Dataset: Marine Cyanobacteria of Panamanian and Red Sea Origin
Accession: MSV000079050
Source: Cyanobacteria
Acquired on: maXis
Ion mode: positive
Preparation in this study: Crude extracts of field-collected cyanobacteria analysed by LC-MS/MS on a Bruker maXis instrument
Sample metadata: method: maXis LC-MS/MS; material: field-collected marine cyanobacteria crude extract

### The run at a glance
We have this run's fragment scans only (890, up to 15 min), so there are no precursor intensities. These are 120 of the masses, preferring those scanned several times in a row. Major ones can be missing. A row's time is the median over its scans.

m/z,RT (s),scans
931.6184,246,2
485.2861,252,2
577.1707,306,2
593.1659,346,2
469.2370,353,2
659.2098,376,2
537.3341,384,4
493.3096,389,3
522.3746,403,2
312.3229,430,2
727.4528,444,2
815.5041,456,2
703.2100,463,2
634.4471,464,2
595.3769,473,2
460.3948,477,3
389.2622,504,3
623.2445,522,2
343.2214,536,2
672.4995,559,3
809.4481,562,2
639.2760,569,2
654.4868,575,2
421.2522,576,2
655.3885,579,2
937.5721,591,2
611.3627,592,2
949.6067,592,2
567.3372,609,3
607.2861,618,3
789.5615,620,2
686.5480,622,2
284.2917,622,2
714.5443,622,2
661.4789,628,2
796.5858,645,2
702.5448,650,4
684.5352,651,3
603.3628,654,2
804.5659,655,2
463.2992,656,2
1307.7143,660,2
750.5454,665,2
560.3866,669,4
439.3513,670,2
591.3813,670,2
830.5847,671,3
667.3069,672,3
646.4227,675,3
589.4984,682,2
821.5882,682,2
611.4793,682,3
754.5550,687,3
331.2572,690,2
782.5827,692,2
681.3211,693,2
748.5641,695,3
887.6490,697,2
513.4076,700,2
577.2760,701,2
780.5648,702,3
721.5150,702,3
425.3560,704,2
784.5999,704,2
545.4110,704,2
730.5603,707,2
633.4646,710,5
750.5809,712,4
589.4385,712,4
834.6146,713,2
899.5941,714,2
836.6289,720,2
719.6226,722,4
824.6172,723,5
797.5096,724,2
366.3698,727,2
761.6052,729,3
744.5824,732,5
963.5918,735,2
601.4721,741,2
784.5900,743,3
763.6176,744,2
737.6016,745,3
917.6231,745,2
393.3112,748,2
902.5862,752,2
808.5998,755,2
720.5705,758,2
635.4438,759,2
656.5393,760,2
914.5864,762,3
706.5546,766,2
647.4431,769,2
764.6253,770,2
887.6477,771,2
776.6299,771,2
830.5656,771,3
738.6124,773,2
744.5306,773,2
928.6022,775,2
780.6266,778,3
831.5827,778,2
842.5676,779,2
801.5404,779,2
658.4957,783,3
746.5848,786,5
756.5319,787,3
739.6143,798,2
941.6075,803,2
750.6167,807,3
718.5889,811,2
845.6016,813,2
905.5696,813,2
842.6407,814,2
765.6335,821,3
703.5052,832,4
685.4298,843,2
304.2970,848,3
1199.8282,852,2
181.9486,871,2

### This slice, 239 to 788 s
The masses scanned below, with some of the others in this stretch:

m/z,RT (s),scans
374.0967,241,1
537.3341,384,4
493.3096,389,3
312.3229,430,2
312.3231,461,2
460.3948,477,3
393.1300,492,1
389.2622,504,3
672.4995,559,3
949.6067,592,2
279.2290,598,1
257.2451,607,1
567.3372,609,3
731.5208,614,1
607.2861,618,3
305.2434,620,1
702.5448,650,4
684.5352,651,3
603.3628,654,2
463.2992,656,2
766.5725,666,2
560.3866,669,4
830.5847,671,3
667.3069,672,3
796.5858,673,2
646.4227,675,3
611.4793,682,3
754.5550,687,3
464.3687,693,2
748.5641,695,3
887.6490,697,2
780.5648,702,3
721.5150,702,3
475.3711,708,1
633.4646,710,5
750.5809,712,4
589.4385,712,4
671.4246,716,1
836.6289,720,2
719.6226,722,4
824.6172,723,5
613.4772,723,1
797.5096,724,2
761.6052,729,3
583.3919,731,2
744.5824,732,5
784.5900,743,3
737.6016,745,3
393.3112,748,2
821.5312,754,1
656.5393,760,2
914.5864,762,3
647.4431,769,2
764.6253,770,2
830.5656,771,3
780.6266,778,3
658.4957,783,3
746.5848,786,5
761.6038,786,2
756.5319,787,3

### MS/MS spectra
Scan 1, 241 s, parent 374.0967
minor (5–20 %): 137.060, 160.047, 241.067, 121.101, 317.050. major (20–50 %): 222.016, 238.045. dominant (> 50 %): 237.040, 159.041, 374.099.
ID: Tentative composition C20H17NNaO5+.
Assigned peaks:
  137.060: C8H9O2+
  159.041: C8H8NaO2+
  374.099: C20H17NNaO5+ (precursor)

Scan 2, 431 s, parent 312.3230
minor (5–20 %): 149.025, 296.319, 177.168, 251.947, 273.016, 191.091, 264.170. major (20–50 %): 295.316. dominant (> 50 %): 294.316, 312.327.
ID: Tentative composition C20H42NO+.
Assigned peaks:
  294.316: C20H40N+ (loss of H2O)
  312.327: C20H42NO+ (precursor)

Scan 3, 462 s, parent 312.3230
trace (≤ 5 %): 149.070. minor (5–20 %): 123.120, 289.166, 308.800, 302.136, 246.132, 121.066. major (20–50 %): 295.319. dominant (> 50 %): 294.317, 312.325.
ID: Tentative composition C20H42NO+.
Assigned peaks:
  294.317: C20H40N+ (loss of H2O)
  312.325: C20H42NO+ (precursor)

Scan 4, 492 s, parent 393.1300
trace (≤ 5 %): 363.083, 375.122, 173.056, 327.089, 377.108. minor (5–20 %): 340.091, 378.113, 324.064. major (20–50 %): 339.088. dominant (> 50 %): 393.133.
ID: Tentative composition C23H21O6+.
Assigned peaks:
  327.089: C18H15O6+ (loss of C5H6)
  339.088: C19H15O6+ (loss of C4H6)
  363.083: C21H15O6+ (loss of C2H6)
  375.122: C23H19O5+ (loss of H2O)
  393.133: C23H21O6+ (precursor)

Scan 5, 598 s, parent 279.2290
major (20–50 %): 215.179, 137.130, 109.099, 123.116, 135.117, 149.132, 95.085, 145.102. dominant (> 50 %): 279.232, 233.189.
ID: A weak lead: FA 16:3 ethyl ester, C18H30O2, [M+H]+.
Assigned peaks:
  95.085: C7H11+ (loss of C11H20O2)
  123.116: C9H15+ (loss of C9H16O2)
  135.117: C10H15+ (loss of C8H16O2)
  145.102: C11H13+
  149.132: C11H17+ (loss of C7H14O2)
  215.179: C16H23+
  233.189: C16H25O+ (loss of C2H6O)
  279.232: C18H31O2+ (precursor)

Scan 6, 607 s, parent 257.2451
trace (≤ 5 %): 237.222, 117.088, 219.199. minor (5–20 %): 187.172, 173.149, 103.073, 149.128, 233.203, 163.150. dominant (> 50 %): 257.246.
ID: Tentative composition C16H33O2+.

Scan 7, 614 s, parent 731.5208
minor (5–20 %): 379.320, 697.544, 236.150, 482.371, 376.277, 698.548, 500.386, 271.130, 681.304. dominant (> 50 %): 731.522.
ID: Tentative composition C40H76O9P+.
Assigned peaks:
  271.130: C10H24O6P+
  379.320: C24H43O3+
  731.522: C40H76O9P+ (precursor)

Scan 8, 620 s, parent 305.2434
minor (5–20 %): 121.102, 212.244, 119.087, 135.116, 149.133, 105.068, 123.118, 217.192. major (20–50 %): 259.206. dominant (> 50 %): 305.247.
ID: Tentative composition C18H34NaO2+. This ion alone may not settle the call.
Assigned peaks:
  119.087: C9H11+
  121.102: C9H13+
  123.118: C9H15+ (loss of C9H19NaO2)
  149.133: C11H17+
  259.206: C16H28NaO+ (loss of C2H6O)
  305.247: C18H34NaO2+ (precursor)

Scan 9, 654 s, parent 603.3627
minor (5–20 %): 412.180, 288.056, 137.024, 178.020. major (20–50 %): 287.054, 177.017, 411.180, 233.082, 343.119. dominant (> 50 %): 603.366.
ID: [M+H]+ of C38H50O6; probably 30-epicambogin, CC(C)=CCC1CC23CC(CC=C(C)C)C(C)(C)C(CC=C(C)C)(C(=O)C(C(=O)c4ccc(O)c(O)c4)=C2OC1(C)C)C3=O or a near isomer. Class: Prenol lipids.
Candidates for C38H50O6 [M+H]+, with the chance of each:
  30-epicambogin, CC(C)=CCC1CC23CC(CC=C(C)C)C(C)(C)C(CC=C(C)C)(C(=O)C(C(=O)c4ccc(O)c(O)c4)=C2OC1(C)C)C3=O, p=0.17
  Guttiferone I, CC(C)=CCCC(C)=CCC12CC(CC=C(C)C)C(C)(C)C(CC=C(C)C)(C(=O)C(C(=O)c3ccc(O)c(O)c3)=C1O)C2=O, p=0.03
  none of these, p=0.80
Assigned peaks:
  137.024: C7H5O3+
  177.017: C9H5O4+
  233.082: C13H13O4+
  287.054: C15H11O6+
  343.119: C19H19O6+
  411.180: C24H27O6+ (loss of C14H24)
  603.366: C38H51O6+ (precursor)

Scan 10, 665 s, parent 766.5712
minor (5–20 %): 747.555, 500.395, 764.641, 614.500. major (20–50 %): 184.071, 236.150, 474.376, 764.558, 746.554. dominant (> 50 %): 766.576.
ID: A weak lead: PC O-36:4;O, C44H82NO8P, [M+H-H2O]+.

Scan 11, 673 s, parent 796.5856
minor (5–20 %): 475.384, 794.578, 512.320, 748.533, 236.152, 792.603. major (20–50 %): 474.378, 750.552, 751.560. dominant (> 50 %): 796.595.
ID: Composition C45H83NO8P+; not identified further. A better scan would help confirm this.

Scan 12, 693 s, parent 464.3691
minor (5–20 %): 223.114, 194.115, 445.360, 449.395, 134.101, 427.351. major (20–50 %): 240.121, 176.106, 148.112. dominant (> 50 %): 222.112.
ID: Tentative composition C28H50NO4+. A better scan would help confirm this.
Assigned peaks:
  148.112: C10H14N+
  176.106: C11H14NO+
  222.112: C12H16NO3+
  240.121: C12H18NO4+

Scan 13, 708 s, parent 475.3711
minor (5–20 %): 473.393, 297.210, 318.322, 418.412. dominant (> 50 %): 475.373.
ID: Tentative composition C28H52NaO4+. This ion alone may not settle the call.

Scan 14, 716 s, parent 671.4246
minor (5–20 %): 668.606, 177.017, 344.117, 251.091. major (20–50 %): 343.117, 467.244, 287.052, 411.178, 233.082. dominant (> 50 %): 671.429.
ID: Tentative composition C43H59O6+.
Assigned peaks:
  177.017: C9H5O4+
  233.082: C13H13O4+
  251.091: C13H15O5+
  343.117: C19H19O6+
  411.178: C24H27O6+
  467.244: C28H35O6+
  671.429: C43H59O6+ (precursor)

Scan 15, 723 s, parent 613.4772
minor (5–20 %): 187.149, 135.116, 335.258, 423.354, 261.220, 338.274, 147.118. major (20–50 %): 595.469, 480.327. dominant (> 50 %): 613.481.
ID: Tentative composition C39H65O5+.

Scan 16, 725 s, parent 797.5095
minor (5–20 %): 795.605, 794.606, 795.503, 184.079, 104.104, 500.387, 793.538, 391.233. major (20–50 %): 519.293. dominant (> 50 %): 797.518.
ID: Tentative composition C42H74N2O10P+.

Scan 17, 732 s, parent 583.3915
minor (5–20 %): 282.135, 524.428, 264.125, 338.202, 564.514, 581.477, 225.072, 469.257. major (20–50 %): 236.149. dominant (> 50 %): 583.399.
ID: Tentative composition C34H56NaO6+. This ion alone may not settle the call.

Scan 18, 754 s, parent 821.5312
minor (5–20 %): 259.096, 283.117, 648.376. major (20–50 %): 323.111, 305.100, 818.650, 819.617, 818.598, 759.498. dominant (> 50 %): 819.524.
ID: Tentative composition C44H76NaO12+. What was isolated is the M+2 isotope of that ion.

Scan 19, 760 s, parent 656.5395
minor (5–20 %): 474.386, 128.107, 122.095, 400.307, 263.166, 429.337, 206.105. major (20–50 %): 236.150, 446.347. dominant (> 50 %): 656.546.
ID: Tentative composition C38H74NO7+.
Assigned peaks:
  122.095: C8H12N+
  128.107: C7H14NO+
  236.150: C10H22NO5+
  263.166: C16H23O3+
  400.307: C22H42NO5+
  446.347: C24H48NO6+
  656.546: C38H74NO7+ (precursor)

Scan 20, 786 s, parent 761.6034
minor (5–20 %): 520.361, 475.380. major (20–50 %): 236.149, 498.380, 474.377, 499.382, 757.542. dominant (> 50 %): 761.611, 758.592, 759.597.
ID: Tentative composition C45H86KO6+. This ion alone may not settle the call.

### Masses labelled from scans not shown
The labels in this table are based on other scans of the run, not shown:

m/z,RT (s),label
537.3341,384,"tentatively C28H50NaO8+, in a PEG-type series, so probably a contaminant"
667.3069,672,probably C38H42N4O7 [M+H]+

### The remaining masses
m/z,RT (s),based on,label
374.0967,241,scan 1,tentatively C20H17NNaO5+
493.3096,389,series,"probably a PEG-type polymer or detergent, in a series with steps of C2H4O"
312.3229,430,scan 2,tentatively C20H42NO+
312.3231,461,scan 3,tentatively C20H42NO+
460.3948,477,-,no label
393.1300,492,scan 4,tentatively C23H21O6+
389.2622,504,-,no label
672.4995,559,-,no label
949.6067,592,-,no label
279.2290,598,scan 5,"tentatively FA 16:3 ethyl ester, C18H30O2 [M+H]+"
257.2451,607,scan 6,tentatively C16H33O2+
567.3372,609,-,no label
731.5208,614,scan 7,tentatively C40H76O9P+
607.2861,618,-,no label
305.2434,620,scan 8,tentatively C18H34NaO2+
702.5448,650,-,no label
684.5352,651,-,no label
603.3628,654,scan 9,"likely 30-epicambogin or an isomer, C38H50O6 [M+H]+"
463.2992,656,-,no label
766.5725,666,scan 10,"tentatively PC O-36:4;O, C44H82NO8P [M+H-H2O]+"
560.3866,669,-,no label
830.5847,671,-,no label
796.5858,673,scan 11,probably C45H83NO8P+
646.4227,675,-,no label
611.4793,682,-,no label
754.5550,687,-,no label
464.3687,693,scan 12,tentatively C28H50NO4+
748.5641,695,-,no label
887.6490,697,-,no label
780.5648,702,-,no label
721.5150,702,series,"probably a PEG-type polymer or detergent, in a series with steps of C2H4O"
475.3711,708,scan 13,tentatively C28H52NaO4+
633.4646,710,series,"probably a PEG-type polymer or detergent, in a series with steps of C2H4O"
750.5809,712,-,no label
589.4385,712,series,"probably a PEG-type polymer or detergent, in a series with steps of C2H4O"
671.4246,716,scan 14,tentatively C43H59O6+
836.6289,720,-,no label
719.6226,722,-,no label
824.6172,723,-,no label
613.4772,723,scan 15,tentatively C39H65O5+
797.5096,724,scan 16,tentatively C42H74N2O10P+
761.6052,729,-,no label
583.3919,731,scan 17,tentatively C34H56NaO6+
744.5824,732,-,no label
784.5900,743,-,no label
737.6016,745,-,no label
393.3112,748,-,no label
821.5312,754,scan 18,perhaps an isotope peak of C44H76NaO12+
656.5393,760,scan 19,tentatively C38H74NO7+
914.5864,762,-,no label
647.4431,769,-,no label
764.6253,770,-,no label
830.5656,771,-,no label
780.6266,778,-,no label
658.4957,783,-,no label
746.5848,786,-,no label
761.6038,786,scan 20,tentatively C45H86KO6+
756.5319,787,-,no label